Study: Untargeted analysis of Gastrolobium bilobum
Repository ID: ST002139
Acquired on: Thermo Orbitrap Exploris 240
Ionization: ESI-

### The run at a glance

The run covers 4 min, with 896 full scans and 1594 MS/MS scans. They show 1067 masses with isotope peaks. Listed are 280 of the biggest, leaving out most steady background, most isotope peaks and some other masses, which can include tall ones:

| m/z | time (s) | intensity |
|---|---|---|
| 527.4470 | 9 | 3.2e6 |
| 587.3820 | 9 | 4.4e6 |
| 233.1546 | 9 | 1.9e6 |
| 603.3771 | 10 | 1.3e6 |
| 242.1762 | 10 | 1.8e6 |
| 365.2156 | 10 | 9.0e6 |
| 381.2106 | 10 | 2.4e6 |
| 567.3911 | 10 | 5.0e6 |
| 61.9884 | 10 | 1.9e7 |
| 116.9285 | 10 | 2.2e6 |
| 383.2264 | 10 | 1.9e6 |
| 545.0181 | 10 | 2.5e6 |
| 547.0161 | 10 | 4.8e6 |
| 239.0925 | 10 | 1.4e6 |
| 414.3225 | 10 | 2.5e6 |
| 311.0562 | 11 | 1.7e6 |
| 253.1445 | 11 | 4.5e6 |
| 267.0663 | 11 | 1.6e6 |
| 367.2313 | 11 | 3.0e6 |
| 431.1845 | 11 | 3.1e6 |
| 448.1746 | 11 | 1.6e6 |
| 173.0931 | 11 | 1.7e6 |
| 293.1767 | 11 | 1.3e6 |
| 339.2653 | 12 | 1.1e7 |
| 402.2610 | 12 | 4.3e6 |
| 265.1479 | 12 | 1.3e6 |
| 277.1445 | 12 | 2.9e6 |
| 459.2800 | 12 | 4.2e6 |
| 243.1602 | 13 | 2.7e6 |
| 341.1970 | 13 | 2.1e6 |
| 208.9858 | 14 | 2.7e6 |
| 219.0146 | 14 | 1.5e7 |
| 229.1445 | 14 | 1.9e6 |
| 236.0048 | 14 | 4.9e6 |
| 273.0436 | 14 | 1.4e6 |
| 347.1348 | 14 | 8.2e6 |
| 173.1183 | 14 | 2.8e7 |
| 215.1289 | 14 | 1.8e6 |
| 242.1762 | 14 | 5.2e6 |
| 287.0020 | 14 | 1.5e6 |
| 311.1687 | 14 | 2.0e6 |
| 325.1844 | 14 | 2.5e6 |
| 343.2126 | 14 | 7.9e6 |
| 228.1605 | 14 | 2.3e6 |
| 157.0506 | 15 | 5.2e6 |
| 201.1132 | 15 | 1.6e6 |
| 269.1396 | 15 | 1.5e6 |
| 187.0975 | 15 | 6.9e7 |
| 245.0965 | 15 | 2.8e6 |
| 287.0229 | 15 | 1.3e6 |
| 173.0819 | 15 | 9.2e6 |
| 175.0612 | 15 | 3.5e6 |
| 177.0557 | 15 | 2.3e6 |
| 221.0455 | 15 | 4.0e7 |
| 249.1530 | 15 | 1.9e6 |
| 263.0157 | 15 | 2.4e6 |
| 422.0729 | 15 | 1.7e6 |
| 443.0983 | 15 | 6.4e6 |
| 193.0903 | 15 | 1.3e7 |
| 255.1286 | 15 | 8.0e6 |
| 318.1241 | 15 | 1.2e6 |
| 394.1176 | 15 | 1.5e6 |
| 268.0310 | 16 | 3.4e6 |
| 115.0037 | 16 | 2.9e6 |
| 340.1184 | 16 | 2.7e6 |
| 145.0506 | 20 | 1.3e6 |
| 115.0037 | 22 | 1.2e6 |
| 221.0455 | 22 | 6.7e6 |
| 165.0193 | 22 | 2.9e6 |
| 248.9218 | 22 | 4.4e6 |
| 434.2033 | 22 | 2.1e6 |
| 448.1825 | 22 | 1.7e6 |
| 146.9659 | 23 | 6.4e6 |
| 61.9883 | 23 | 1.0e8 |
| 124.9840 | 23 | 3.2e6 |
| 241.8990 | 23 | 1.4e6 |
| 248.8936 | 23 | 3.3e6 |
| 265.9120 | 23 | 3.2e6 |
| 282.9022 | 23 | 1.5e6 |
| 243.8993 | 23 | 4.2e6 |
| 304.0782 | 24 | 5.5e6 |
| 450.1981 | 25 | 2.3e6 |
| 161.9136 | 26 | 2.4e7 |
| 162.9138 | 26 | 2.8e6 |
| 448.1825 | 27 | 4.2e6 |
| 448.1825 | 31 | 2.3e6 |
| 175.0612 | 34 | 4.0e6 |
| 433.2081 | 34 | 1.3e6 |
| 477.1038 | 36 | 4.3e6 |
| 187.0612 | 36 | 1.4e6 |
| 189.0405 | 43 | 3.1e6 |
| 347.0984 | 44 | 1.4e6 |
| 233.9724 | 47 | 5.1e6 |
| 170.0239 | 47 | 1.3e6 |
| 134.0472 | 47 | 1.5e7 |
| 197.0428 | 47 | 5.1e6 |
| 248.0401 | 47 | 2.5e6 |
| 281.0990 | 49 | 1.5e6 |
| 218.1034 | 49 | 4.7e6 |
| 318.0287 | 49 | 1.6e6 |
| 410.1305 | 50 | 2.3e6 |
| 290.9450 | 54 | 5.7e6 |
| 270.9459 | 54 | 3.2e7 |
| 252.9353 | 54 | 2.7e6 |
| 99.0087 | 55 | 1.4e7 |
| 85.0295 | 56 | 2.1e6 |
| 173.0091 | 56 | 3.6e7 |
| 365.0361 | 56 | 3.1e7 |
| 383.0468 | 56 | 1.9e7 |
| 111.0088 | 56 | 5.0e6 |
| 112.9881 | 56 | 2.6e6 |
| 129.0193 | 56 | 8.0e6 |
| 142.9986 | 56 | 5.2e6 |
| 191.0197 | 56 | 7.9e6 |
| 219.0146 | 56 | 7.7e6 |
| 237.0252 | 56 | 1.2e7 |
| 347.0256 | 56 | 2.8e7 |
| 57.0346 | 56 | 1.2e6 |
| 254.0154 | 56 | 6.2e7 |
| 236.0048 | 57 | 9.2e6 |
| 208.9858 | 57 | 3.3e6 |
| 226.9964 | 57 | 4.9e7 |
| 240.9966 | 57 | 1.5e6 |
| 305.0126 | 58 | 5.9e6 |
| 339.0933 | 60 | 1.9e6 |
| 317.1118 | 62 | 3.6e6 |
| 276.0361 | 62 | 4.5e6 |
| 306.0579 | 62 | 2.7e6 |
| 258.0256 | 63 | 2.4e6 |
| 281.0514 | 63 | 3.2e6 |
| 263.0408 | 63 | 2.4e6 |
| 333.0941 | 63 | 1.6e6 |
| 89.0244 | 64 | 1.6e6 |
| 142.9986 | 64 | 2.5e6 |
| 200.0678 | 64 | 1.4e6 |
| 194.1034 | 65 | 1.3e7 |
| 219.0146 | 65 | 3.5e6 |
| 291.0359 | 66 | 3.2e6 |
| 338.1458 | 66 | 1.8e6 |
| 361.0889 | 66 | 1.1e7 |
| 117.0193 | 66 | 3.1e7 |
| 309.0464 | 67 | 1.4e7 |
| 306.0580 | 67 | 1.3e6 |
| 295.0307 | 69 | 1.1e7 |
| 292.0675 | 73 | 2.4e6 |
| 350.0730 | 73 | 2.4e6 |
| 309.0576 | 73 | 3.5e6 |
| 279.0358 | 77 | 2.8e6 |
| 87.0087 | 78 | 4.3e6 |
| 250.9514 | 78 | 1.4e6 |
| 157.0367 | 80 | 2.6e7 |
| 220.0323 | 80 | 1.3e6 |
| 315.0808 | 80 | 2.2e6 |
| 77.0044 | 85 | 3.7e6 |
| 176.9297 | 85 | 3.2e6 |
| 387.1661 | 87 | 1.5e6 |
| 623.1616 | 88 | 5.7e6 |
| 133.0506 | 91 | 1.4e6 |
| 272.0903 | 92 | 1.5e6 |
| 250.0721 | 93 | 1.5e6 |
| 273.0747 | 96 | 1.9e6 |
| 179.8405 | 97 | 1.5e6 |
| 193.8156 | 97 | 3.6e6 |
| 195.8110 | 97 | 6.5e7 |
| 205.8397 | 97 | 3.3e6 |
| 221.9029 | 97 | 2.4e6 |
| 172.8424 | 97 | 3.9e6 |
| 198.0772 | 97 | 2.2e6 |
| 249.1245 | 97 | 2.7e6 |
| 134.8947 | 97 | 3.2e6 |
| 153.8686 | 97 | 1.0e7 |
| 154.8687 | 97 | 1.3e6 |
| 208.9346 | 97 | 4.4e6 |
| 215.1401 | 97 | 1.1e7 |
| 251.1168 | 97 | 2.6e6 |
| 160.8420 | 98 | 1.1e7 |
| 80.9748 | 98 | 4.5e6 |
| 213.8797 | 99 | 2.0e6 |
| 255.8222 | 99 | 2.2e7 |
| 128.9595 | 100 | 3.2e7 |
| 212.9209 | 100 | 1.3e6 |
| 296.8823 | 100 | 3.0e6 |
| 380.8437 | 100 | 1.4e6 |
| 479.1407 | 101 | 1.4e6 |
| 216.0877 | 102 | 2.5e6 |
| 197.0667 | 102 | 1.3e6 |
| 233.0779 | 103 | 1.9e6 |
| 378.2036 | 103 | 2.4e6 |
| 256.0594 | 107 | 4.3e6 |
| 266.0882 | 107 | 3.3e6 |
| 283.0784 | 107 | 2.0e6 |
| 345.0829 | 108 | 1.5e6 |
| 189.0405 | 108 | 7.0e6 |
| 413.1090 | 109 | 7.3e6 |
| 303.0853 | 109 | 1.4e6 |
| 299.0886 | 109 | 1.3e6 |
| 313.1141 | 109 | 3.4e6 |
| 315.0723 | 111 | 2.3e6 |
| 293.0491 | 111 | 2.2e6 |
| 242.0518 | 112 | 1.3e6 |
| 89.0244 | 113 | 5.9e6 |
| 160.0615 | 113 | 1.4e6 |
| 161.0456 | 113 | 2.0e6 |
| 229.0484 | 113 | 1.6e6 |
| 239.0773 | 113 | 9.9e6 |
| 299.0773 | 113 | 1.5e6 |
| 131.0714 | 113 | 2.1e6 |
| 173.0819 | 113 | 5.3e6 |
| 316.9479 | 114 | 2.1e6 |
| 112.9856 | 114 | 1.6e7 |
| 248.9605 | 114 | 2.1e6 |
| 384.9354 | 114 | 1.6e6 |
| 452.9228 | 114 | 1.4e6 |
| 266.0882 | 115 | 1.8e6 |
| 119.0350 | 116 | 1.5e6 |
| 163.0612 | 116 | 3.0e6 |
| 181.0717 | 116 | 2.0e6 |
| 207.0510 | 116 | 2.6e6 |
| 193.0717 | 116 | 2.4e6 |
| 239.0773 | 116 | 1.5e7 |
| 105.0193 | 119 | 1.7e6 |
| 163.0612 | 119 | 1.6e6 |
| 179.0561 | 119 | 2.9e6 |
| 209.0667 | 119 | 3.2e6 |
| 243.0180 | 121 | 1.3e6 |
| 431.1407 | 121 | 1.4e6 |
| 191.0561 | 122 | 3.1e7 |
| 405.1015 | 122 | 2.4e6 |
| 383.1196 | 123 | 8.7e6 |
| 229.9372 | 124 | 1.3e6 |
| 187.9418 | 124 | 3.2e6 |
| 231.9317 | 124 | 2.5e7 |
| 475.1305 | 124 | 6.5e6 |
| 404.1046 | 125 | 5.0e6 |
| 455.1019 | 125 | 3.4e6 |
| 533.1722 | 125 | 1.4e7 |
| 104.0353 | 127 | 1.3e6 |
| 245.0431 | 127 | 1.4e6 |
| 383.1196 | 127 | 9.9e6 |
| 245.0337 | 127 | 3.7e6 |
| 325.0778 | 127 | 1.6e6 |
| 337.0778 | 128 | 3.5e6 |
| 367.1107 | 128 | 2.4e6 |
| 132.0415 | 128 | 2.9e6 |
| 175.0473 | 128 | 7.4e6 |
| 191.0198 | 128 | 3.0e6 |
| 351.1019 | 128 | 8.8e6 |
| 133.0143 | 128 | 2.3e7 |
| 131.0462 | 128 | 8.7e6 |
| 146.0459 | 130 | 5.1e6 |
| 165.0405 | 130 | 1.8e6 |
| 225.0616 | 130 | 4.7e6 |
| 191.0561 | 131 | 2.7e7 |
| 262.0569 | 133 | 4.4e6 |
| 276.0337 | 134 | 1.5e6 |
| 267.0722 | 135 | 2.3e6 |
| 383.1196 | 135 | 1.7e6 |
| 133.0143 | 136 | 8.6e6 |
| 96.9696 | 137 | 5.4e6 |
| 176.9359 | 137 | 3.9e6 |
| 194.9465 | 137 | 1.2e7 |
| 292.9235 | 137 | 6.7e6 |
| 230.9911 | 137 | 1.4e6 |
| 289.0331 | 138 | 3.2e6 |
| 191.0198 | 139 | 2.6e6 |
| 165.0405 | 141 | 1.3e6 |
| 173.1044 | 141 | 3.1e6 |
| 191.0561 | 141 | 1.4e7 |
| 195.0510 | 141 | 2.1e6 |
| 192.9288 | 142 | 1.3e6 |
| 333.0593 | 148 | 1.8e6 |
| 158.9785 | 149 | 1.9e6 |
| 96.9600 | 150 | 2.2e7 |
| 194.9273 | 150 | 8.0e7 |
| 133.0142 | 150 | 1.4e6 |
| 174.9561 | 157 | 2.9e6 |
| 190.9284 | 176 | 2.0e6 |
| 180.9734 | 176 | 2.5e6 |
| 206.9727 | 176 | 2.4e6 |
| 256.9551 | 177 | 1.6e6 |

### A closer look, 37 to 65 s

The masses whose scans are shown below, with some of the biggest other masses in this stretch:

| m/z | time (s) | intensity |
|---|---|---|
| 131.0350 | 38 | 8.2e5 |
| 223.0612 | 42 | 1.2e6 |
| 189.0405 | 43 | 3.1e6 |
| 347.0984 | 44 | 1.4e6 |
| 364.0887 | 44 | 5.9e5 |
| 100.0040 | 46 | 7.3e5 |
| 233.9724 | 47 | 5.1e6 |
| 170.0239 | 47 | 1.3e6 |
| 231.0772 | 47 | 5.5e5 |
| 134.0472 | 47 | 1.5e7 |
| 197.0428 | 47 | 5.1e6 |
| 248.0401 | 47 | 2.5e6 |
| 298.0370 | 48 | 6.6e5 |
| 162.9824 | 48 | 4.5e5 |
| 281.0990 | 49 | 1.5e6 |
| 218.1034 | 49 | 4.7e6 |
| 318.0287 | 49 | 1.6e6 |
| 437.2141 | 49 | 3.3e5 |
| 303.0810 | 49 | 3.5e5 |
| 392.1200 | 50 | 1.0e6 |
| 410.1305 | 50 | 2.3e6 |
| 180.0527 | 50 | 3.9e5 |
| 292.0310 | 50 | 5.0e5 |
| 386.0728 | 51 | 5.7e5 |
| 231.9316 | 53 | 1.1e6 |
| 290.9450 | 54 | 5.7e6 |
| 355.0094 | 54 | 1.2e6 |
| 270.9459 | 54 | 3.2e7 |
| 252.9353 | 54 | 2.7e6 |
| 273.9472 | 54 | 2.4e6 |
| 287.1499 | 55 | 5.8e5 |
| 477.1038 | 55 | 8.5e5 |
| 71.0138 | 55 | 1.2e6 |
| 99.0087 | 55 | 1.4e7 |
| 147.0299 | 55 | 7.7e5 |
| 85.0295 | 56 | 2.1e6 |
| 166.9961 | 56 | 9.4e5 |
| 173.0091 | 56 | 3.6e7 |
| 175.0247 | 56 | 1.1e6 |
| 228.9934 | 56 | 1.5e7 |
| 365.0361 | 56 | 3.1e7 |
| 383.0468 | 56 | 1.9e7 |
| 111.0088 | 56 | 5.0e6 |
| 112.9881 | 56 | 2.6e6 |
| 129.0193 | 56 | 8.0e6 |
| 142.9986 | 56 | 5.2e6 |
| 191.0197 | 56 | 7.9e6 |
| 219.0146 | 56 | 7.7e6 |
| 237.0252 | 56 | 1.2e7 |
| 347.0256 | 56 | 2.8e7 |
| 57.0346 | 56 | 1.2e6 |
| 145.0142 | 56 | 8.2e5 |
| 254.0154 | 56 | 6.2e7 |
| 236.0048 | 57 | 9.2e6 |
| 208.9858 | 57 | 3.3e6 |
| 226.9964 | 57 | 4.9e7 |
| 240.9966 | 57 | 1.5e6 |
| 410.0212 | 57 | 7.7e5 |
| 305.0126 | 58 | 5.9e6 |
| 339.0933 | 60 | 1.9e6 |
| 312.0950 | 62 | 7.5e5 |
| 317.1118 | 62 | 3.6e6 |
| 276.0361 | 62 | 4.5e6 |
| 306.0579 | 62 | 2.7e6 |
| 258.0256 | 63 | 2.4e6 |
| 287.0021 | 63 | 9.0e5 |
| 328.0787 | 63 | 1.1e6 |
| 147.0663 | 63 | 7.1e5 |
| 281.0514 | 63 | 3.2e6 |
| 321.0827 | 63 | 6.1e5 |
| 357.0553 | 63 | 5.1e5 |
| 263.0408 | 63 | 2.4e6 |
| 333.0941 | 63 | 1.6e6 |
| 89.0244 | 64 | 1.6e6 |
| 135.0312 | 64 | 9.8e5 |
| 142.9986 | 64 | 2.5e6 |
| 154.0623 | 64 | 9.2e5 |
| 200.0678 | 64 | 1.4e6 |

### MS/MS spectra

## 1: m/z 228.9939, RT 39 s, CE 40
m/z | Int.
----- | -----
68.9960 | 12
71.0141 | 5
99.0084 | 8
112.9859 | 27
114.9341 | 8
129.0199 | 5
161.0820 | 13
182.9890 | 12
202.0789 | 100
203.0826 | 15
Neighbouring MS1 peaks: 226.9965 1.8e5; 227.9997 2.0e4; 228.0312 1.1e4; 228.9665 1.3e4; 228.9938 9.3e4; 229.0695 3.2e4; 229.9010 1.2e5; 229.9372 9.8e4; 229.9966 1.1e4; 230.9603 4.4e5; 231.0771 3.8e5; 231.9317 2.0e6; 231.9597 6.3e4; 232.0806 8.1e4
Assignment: Tentative composition C4H3F6O4-. Some main peaks are unassigned, so the spectrum may be mixed.

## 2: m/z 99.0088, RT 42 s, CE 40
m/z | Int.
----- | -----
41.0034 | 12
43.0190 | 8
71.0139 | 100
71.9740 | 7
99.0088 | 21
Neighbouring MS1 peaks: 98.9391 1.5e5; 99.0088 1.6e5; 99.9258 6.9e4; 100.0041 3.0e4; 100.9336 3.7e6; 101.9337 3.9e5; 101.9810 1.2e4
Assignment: Likely formula C4H4O3 ([M-H]-, ion C4H3O3-).
Ranked candidates for C4H4O3 [M-H]-:
2-(hydroxymethylidene)propanedial, O=CC(C=O)=CO, p=0.09
2-hydroxyfuran-3-one, O=C1C=COC1O, p=0.04
not listed, p=0.87
Peaks:
41.0034: C2HO-
43.0190: C2H3O-
71.0139: C3H3O2-
99.0088: C4H3O3- precursor

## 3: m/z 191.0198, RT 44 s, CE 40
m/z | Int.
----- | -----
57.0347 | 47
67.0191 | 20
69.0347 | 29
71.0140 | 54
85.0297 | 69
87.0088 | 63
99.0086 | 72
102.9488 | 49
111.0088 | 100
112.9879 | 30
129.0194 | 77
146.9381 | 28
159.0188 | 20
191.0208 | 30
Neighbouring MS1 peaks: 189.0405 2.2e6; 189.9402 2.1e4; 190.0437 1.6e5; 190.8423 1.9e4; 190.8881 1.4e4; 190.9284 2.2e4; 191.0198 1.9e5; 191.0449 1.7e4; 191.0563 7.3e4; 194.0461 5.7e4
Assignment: Likely formula C6H8O7 ([M-H]-, ion C6H7O7-).
Ranked candidates for C6H8O7 [M-H]-:
5-[(1S)-1,2-dihydroxyethyl]-3,3-dihydroxyoxolane-2,4-dione, O=C1OC(C(O)CO)C(=O)C1(O)O, p=0.06
Glucaro-1,4-lactone, O=C1OC(C(O)C(=O)O)C(O)C1O, p=0.04
5-[(1S)-1,2-dihydroxyethyl]-3,4,5-trihydroxyfuran-2-one, O=C1OC(O)(C(O)CO)C(O)=C1O, p=0.04
not listed, p=0.86
Peaks:
57.0347: C3H5O-
67.0191: C4H3O-
69.0347: C4H5O-
71.0140: C3H3O2-
85.0297: C4H5O2-
87.0088: C3H3O3-
99.0086: C4H3O3-
111.0088: C5H3O3-
112.9879: C4HO4-
129.0194: C5H5O4-
191.0208: C6H7O7- precursor

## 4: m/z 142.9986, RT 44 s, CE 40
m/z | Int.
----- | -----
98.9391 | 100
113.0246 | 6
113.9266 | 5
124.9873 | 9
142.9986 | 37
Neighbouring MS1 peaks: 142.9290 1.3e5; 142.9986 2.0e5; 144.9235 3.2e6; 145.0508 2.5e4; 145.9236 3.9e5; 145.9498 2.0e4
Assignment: The ion is C5H3O5-. This scan alone may not settle the call. Some main peaks are unassigned, so the spectrum may be mixed.

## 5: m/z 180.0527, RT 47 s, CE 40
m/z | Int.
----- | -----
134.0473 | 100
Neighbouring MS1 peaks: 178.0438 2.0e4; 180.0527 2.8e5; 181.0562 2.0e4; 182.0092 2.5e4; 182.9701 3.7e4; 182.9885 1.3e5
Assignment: The ion is C6H6N5O2-.
Peaks:
134.0473: C5H4N5-

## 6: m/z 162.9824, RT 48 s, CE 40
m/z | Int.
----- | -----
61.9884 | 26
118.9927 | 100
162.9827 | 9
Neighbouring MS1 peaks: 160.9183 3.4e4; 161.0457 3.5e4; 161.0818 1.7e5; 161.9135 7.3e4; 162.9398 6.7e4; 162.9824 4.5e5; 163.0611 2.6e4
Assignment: Tentative composition C3F5O2-.
Peaks:
118.9927: C2F5-
162.9827: C3F5O2- precursor

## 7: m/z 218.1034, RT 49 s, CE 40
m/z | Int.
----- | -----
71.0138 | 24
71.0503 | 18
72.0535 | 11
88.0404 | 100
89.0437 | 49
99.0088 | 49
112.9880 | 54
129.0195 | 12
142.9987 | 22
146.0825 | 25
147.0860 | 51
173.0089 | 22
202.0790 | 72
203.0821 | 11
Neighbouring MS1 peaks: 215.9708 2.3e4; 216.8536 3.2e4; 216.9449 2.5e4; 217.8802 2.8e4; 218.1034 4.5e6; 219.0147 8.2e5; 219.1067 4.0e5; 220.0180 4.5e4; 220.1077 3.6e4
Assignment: [M-H]- of C9H17NO5; best candidate, uncertain: pantothenic acid, CC(C)(CO)C(O)C(=O)NCCC(=O)O.
Ranked candidates for C9H17NO5 [M-H]-:
pantothenic acid, CC(C)(CO)C(O)C(=O)NCCC(=O)O, p=0.50
3-[(3,5-dihydroxy-3-methylpentanoyl)amino]propanoic acid, CC(O)(CCO)CC(=O)NCCC(=O)O, p=0.04
not listed, p=0.46
Peaks:
71.0138: C3H3O2-
71.0503: C4H7O-
88.0404: C3H6NO2-
99.0088: C4H3O3-
112.9880: C4HO4-
129.0195: C5H5O4-
146.0825: C6H12NO3-

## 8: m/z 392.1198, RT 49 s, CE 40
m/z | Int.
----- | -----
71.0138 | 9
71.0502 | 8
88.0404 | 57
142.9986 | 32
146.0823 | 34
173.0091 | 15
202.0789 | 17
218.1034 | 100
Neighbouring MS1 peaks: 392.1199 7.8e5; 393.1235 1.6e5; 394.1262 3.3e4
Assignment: Tentative composition C15H22NO11-.
Ranked candidates for C15H23NO11 [M-H]-:
CC(C)(CO)C(O)C(=O)NCCC(=O)OC(O)(CO)C1OC(=O)C(O)=C1O, p=0.16
not listed, p=0.84
Peaks:
71.0138: C3H3O2-
71.0502: C4H7O-
88.0404: C3H6NO2-
142.9986: C5H3O5-
146.0823: C6H12NO3-
173.0091: C6H5O6-
218.1034: C9H16NO5-

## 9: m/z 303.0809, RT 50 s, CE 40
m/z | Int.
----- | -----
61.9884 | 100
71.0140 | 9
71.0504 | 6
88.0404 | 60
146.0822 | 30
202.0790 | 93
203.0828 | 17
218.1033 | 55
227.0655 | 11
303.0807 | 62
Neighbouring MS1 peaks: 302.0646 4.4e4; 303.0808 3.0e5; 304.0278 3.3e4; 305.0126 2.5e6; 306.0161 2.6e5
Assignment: The ion is C9H16N2NaO8-. This ion alone may not settle the call.
Peaks:
71.0140: C3H3O2-
71.0504: C4H7O-
88.0404: C3H6NO2-
146.0822: C6H12NO3-
227.0655: C7H12N2NaO5-
303.0807: C9H16N2NaO8- precursor

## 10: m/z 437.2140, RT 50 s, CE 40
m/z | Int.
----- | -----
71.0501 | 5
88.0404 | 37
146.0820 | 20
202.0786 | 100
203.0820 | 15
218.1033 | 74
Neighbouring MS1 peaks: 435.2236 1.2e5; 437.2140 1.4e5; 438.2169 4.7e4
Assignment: Comes out with scan 7, and together they fit one molecule, C9H17NO5, as [M-H]- there and [2M-H]- here. The ion is then C18H33N2O10-.
Peaks:
71.0501: C4H7O-
88.0404: C3H6NO2-
146.0820: C6H12NO3-
218.1033: C9H16NO5-

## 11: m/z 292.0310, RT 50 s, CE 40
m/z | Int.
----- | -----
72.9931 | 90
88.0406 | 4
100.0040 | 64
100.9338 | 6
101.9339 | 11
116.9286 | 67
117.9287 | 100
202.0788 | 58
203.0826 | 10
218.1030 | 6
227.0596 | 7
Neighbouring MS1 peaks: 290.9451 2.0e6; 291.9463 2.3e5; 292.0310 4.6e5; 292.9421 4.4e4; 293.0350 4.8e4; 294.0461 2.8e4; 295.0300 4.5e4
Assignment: No formula scored well. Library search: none.

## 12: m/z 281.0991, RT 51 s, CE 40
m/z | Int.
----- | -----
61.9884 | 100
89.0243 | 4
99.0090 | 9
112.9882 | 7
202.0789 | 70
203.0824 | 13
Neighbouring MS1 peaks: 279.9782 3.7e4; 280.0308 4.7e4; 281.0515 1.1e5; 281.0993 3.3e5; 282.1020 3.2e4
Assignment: Elutes with scan 7, and together they fit one molecule, C9H17NO5, as [M-H]- there and [M+NO3]- here. The ion is then C9H17N2O8-.
Peaks:
89.0243: C3H5O3-
99.0090: C4H3O3-
112.9882: C4HO4-

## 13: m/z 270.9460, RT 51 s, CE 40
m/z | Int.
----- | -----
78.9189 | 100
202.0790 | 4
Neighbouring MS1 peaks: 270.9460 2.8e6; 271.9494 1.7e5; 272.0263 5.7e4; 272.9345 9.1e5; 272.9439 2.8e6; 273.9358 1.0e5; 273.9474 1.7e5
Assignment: Tentative composition C6H8BrO7-.
Peaks:
78.9189: Br-

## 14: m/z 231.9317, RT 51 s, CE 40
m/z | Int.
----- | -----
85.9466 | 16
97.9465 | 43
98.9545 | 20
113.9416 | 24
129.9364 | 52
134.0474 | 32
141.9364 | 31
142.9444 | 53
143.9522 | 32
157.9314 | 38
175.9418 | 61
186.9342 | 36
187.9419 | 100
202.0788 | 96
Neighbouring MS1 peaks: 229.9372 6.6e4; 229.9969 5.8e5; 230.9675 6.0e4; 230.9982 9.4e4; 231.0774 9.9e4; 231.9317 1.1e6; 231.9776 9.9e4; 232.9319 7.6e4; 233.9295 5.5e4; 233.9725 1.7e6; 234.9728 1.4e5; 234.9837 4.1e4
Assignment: Reads as inorganic or metal-containing ion.

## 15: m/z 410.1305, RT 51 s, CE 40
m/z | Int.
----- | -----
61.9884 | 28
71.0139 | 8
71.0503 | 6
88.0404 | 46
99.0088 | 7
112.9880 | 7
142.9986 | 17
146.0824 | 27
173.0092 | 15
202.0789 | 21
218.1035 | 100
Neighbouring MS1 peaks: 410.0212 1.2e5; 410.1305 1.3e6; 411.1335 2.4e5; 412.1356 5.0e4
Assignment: Precursor ion composition C15H24NO12-; no structure assigned.
Peaks:
71.0139: C3H3O2-
71.0503: C4H7O-
88.0404: C3H6NO2-
99.0088: C4H3O3-
112.9880: C4HO4-
142.9986: C5H3O5-
146.0824: C6H12NO3-
173.0092: C6H5O6-
218.1035: C9H16NO5-

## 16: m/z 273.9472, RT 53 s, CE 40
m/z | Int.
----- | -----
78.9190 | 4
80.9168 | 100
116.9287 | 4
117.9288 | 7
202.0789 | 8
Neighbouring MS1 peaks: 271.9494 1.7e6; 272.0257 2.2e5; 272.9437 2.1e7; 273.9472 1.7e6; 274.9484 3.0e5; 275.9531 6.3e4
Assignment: Reads as inorganic or metal-containing ion.

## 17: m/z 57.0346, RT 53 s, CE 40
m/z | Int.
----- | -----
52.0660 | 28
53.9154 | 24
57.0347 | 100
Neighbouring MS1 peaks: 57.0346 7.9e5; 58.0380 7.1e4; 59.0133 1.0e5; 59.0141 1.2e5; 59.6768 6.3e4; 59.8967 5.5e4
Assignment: The ion is C3H5O-. May be an in-source fragment.

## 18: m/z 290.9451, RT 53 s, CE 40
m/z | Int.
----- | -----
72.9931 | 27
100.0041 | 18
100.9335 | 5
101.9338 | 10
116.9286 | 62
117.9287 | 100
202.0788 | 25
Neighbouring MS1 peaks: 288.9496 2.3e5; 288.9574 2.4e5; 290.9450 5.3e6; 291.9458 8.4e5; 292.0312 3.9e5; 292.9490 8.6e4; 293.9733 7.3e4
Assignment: Reads as inorganic or metal-containing ion.

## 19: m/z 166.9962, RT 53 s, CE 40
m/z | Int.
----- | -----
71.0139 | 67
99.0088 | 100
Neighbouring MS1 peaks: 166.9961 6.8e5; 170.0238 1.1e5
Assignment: Elutes with scan 2, and together they fit one molecule, C4H4O3, as [M-H]- there and [M-H+HCOONa]- here. So this ion is probably C5H4NaO5-.
Peaks:
71.0139: C3H3O2-
99.0088: C4H3O3-

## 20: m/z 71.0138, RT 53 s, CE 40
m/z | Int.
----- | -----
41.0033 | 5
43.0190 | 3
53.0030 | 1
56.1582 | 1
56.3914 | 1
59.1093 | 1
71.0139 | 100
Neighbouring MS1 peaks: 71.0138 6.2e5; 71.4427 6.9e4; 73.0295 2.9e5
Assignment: Likely formula C3H4O2 ([M-H]-, ion C3H3O2-).
Ranked candidates for C3H4O2 [M-H]-:
Acrylic acid, C=CC(=O)O, p=0.14
3-methyloxiren-2-ol, CC1=C(O)O1, p=0.11
cycloprop-2-ene-1,2-diol, OC1=CC1O, p=0.11
2-Hydroxyprop-2-enal, C=C(O)C=O, p=0.05
not listed, p=0.59
Peaks:
41.0033: C2HO-
43.0190: C2H3O-
53.0030: C3HO-
71.0139: C3H3O2- precursor

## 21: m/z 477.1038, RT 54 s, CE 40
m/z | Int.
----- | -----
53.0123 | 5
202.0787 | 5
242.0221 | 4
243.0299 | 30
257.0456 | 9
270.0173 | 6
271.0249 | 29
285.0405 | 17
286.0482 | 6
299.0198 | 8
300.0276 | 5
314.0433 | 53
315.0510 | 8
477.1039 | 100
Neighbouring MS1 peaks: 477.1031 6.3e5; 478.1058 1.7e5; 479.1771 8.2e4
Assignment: Isorhamnetin-3-O-glucoside, C22H22O12, [M-H]-, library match (level 2). SMILES COc1cc(-c2oc3cc(O)cc(O)c3c(=O)c2OC2OC(CO)C(O)C(O)C2O)ccc1O Regioisomers cannot be ruled out by MS2.
Peaks:
243.0299: C13H7O5-
257.0456: C14H9O5-
285.0405: C15H9O6-
286.0482: C15H10O6-•
314.0433: C16H10O7-•
315.0510: C16H11O7-
477.1039: C22H21O12- precursor

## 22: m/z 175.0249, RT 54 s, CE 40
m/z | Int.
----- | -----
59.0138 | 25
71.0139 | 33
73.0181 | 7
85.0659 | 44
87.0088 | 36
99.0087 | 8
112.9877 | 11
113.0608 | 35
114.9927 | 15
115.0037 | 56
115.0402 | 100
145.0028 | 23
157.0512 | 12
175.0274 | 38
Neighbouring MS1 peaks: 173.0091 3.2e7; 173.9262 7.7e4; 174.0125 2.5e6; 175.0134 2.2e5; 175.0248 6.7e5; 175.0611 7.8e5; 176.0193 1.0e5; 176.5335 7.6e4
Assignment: The ion is C6H7O6-.
Peaks:
59.0138: C2H3O2-
71.0139: C3H3O2-
87.0088: C3H3O3-
99.0087: C4H3O3-
112.9877: C4HO4-
115.0037: C4H3O4-

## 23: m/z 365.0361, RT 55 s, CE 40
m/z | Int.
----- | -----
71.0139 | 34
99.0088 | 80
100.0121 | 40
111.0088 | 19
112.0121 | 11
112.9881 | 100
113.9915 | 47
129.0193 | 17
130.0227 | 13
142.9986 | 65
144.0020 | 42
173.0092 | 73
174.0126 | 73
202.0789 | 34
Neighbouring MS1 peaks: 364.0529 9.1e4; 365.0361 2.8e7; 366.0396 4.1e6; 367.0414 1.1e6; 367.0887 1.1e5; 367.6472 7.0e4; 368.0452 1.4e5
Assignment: Tentative composition C12H13O13-. This ion alone may not settle the call.
Peaks:
71.0139: C3H3O2-
99.0088: C4H3O3-
111.0088: C5H3O3-
112.9881: C4HO4-
129.0193: C5H5O4-
142.9986: C5H3O5-
173.0092: C6H5O6-

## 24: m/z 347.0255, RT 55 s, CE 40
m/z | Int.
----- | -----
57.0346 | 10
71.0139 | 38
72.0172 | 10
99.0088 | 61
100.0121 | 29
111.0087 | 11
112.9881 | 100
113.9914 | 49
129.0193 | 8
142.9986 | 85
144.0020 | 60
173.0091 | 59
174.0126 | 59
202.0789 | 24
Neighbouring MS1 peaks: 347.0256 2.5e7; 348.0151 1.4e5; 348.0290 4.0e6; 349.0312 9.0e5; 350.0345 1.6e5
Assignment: Tentative composition C12H11O12-.
Peaks:
57.0346: C3H5O-
71.0139: C3H3O2-
99.0088: C4H3O3-
111.0087: C5H3O3-
112.9881: C4HO4-
129.0193: C5H5O4-
142.9986: C5H3O5-
173.0091: C6H5O6-

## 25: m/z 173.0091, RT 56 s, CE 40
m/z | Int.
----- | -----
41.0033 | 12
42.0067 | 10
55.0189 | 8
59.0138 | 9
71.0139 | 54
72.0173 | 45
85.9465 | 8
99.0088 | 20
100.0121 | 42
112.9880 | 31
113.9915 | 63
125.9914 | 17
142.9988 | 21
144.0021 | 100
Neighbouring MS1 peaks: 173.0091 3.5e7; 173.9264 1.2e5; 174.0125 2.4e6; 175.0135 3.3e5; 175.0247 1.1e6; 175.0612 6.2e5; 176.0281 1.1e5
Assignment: Comes out with scan 23, whose fragments include this mass, so it may be a piece formed before the scan. Without that clue: The ion is C6H5O6-. Some main peaks are unassigned, so the spectrum may be mixed.

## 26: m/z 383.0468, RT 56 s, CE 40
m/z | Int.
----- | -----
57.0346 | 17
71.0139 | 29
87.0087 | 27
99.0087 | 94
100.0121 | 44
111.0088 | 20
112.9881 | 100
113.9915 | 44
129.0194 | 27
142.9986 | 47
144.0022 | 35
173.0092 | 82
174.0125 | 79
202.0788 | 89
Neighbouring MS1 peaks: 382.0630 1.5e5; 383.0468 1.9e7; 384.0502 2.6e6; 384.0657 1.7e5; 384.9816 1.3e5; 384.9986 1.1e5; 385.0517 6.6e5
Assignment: Comes out with scan 3, and together they fit one molecule, C6H8O7, as [M-H]- there and [2M-H]- here. That would make the ion C12H15O14-.
Ranked candidates for C6H8O7 [2M-H]-:
5-[(1S)-1,2-dihydroxyethyl]-3,4,5-trihydroxyfuran-2-one, O=C1OC(O)(C(O)CO)C(O)=C1O, p=0.14
5-[(1S)-1,2-dihydroxyethyl]-3,3-dihydroxyoxolane-2,4-dione, O=C1OC(C(O)CO)C(=O)C1(O)O, p=0.11
1-(hydroxymethyl)ethane-1,1,2-tricarboxylic acid, O=C(O)CC(CO)(C(=O)O)C(=O)O, p=0.03
not listed, p=0.72
Peaks:
57.0346: C3H5O-
71.0139: C3H3O2-
87.0087: C3H3O3-
99.0087: C4H3O3-
111.0088: C5H3O3-
112.9881: C4HO4-
129.0194: C5H5O4-
142.9986: C5H3O5-
173.0092: C6H5O6-

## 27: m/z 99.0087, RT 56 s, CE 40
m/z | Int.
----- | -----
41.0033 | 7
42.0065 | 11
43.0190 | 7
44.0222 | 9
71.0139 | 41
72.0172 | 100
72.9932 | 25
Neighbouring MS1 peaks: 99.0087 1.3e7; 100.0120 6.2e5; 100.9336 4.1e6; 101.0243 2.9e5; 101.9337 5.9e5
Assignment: Appears at about the same time as scan 23, whose fragments include this mass, so it may be a piece formed before the scan. Without that clue: The ion is C4H3O3-. Some main peaks are unassigned, so the spectrum may be mixed.

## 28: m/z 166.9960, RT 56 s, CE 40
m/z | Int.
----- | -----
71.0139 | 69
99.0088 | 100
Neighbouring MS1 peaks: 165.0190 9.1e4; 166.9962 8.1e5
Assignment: This mass peaks at the same time as that of scan 2, and together they fit one molecule, C4H4O3, as [M-H]- there and [M-H+HCOONa]- here. The ion is then C5H4NaO5-.
Peaks:
71.0139: C3H3O2-
99.0088: C4H3O3-

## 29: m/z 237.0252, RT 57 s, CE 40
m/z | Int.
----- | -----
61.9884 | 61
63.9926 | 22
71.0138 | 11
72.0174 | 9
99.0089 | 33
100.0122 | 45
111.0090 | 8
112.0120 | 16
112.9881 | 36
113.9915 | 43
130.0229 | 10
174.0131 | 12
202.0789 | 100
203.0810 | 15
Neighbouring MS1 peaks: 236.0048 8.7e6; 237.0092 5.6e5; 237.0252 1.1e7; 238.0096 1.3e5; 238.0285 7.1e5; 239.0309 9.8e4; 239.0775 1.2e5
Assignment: This mass peaks at the same time as that of scan 3, and together they fit one molecule, C6H8O7, as [M-H]- there and [M+HCOO]- here. That would make the ion C7H9O9-.

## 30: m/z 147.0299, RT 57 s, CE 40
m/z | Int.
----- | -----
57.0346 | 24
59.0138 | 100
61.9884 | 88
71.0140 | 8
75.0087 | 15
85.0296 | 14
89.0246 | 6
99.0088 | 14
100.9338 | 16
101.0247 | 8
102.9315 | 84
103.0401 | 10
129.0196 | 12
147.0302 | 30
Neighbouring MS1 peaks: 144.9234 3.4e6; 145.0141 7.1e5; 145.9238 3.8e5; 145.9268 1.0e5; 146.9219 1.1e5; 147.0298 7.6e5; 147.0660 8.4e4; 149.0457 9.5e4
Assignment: The ion is C5H7O5-.
Peaks:
57.0346: C3H5O-
59.0138: C2H3O2-
71.0140: C3H3O2-
75.0087: C2H3O3-
85.0296: C4H5O2-
89.0246: C3H5O3-
99.0088: C4H3O3-
101.0247: C4H5O3-
103.0401: C4H7O3-
129.0196: C5H5O4-
147.0302: C5H7O5- precursor

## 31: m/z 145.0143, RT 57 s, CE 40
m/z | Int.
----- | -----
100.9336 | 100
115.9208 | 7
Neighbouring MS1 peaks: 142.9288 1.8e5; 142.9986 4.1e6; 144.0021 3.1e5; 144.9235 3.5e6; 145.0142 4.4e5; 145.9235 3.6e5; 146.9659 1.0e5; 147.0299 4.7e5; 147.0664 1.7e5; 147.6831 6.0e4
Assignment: This mass peaks at the same time as that of scan 2, and the two masses fit one molecule, C4H4O3, as [M-H]- there and [M+HCOO]- here. That would make the ion C5H5O5-.

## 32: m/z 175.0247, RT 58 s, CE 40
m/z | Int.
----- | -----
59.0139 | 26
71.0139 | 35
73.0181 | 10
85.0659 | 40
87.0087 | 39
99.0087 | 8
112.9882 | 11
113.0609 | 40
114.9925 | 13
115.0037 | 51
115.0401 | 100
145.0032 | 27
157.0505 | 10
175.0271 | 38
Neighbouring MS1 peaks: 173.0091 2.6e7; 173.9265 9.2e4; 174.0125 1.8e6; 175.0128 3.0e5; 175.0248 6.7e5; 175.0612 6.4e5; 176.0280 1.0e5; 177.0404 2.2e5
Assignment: The ion is C6H7O6-.
Peaks:
59.0139: C2H3O2-
71.0139: C3H3O2-
87.0087: C3H3O3-
99.0087: C4H3O3-
112.9882: C4HO4-
115.0037: C4H3O4-

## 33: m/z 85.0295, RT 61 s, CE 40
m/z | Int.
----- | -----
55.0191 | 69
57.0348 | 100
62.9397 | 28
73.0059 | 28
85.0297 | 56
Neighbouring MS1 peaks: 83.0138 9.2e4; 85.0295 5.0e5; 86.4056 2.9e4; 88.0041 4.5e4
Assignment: Likely formula C4H6O2 ([M-H]-, ion C4H5O2-).
Ranked candidates for C4H6O2 [M-H]-:
Methacrylic acid, C=C(C)C(=O)O, p=0.24
5-oxabicyclo[2.1.0]pentan-1-ol, OC12CCC1O2, p=0.14
Cyclopropane carboxylic acid, O=C(O)C1CC1, p=0.09
not listed, p=0.53
Peaks:
55.0191: C3H3O-
57.0348: C3H5O-
85.0297: C4H5O2- precursor

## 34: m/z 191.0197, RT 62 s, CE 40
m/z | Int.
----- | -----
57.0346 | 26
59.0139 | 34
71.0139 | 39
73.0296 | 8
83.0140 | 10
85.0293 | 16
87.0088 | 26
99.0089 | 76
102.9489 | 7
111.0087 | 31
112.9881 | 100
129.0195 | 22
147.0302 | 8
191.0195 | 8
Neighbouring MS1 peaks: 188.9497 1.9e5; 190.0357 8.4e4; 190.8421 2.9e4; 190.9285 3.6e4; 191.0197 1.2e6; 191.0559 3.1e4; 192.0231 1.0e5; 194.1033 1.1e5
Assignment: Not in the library, but it fragments like Dehydroascorbic acid (O=C1OC(C(O)CO)C(=O)C1=O) offset by +18.0106 = +H2O. (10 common, 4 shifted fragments) That gives C6H7O7-. Treat the relationship as a lead only.
Peaks:
57.0346: C3H5O-
59.0139: C2H3O2-
71.0139: C3H3O2-
73.0296: C3H5O2-
83.0140: C4H3O2-
85.0293: C4H5O2-
87.0088: C3H3O3-
99.0089: C4H3O3-
111.0087: C5H3O3-
112.9881: C4HO4-
129.0195: C5H5O4-
147.0302: C5H7O5-
191.0195: C6H7O7- precursor

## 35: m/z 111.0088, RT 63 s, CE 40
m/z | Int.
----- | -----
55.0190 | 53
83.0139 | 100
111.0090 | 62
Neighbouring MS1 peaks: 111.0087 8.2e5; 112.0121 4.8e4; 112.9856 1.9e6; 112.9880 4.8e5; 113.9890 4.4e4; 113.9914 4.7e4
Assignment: Appears at about the same time as scan 23, whose fragments include this mass, so it may be a piece broken off in the ion source. From this scan alone: The ion is C5H3O3-.
Peaks:
55.0190: C3H3O-
83.0139: C4H3O2-
111.0090: C5H3O3- precursor

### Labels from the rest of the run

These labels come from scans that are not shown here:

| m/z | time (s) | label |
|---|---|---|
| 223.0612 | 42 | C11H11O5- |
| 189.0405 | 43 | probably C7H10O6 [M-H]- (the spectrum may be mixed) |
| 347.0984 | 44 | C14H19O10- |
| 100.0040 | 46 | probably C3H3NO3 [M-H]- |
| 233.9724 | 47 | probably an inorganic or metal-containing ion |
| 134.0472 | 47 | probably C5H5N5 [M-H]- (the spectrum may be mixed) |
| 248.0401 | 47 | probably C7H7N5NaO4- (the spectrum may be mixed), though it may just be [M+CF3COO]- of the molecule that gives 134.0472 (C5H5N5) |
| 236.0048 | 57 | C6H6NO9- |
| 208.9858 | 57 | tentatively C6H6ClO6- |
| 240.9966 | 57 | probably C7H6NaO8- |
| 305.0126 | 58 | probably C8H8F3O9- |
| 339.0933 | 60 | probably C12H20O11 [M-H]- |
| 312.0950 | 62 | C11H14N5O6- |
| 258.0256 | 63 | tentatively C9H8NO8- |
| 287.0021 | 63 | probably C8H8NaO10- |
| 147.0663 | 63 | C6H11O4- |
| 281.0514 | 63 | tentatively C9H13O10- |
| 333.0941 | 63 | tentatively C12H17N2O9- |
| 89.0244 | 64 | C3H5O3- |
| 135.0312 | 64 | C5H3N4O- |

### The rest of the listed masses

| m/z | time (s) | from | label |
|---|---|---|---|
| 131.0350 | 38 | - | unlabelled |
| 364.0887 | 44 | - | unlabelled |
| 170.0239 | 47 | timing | probably [M+Cl]- of the molecule that gives 134.0472 (C5H5N5) |
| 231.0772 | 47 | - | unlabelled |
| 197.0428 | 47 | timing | probably [M+NO3]- of the molecule that gives 134.0472 (C5H5N5) |
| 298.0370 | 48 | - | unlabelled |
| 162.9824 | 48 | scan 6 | tentatively C3F5O2- |
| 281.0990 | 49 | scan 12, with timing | probably [M+NO3]- of the molecule that gives 218.1034 (tentatively pantothenic acid) |
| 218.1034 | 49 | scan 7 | tentatively pantothenic acid, C9H17NO5 [M-H]- |
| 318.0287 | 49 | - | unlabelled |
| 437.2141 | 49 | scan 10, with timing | probably [2M-H]- of the molecule that gives 218.1034 (tentatively pantothenic acid) |
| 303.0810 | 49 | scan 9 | probably C9H16N2NaO8- |
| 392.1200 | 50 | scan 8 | tentatively C15H22NO11- |
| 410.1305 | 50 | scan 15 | C15H24NO12- |
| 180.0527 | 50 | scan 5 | C6H6N5O2- |
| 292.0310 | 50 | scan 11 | unlabelled |
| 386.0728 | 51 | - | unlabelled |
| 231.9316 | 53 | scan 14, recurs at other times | probably an inorganic or metal-containing ion (perhaps background, or a peak's tail) |
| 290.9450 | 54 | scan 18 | probably an inorganic or metal-containing ion |
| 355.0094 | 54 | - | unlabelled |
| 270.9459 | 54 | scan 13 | tentatively C6H8BrO7- |
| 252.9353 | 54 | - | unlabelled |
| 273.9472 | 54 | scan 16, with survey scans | probably an isotope peak of 270.9459 |
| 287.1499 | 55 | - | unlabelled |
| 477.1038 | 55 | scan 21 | putatively Isorhamnetin-3-O-glucoside or an isomer, C22H22O12 [M-H]- |
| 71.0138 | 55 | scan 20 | probably C3H4O2 [M-H]- |
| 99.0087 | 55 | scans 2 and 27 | probably C4H4O3 [M-H]- |
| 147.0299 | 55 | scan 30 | C5H7O5- |
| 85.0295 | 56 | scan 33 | probably C4H6O2 [M-H]- |
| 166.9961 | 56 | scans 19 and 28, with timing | probably [M-H+HCOONa]- of the molecule that gives 99.0087 (C4H4O3) |
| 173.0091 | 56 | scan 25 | probably C6H5O6- (the spectrum may be mixed) |
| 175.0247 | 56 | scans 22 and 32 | C6H7O6- |
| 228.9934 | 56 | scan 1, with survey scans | probably an isotope peak of 226.9964, and not the ion that its scan alone suggests |
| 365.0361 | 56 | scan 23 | tentatively C12H13O13- |
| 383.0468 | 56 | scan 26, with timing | probably [2M-H]- of the molecule that gives 191.0197 (C6H8O7) |
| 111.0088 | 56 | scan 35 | C5H3O3- |
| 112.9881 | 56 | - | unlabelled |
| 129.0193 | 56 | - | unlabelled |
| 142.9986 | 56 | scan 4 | probably C5H3O5- (the spectrum may be mixed) |
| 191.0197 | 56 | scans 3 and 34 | probably C6H8O7 [M-H]- |
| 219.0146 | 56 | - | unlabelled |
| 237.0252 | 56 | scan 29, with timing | probably [M+HCOO]- of the molecule that gives 191.0197 (C6H8O7) |
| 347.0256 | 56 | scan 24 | tentatively C12H11O12- |
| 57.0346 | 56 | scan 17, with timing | C3H5O-, probably an in-source fragment of the molecule that gives 85.0295 (C4H6O2) |
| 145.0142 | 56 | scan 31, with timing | probably [M+HCOO]- of the molecule that gives 99.0087 (C4H4O3) |
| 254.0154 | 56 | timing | probably [M+NO3]- of the molecule that gives 191.0197 (C6H8O7) |
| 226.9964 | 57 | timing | probably [M+Cl]- of the molecule that gives 191.0197 (C6H8O7) |
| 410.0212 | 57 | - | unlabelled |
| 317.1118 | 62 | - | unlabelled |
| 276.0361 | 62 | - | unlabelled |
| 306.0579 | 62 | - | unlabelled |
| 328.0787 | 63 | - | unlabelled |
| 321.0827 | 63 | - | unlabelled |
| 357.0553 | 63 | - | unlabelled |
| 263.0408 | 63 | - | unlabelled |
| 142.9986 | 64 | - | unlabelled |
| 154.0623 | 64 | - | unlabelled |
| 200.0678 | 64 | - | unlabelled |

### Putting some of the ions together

- At 47 s, 3 masses probably come from one molecule, C5H5N5: 134.0472 [M-H]-, 170.0239 [M+Cl]- and 197.0428 [M+NO3]-.
- At 49 s, 3 masses probably come from one molecule, tentatively pantothenic acid (C9H17NO5): 218.1034 [M-H]-, 281.0990 [M+NO3]- and 437.2141 [2M-H]-.
- At 55 s, 3 masses probably come from one molecule, C4H4O3: 99.0087 [M-H]-, 145.0142 [M+HCOO]- and 166.9961 [M-H+HCOONa]-.
- At 56 s, 2 masses probably come from one molecule, C4H6O2: 85.0295 [M-H]- and 57.0346 fragment.
- At 56 s, 5 masses probably come from one molecule, C6H8O7: 191.0197 [M-H]-, 237.0252 [M+HCOO]-, 226.9964 [M+Cl]-, 254.0154 [M+NO3]- and 383.0468 [2M-H]-.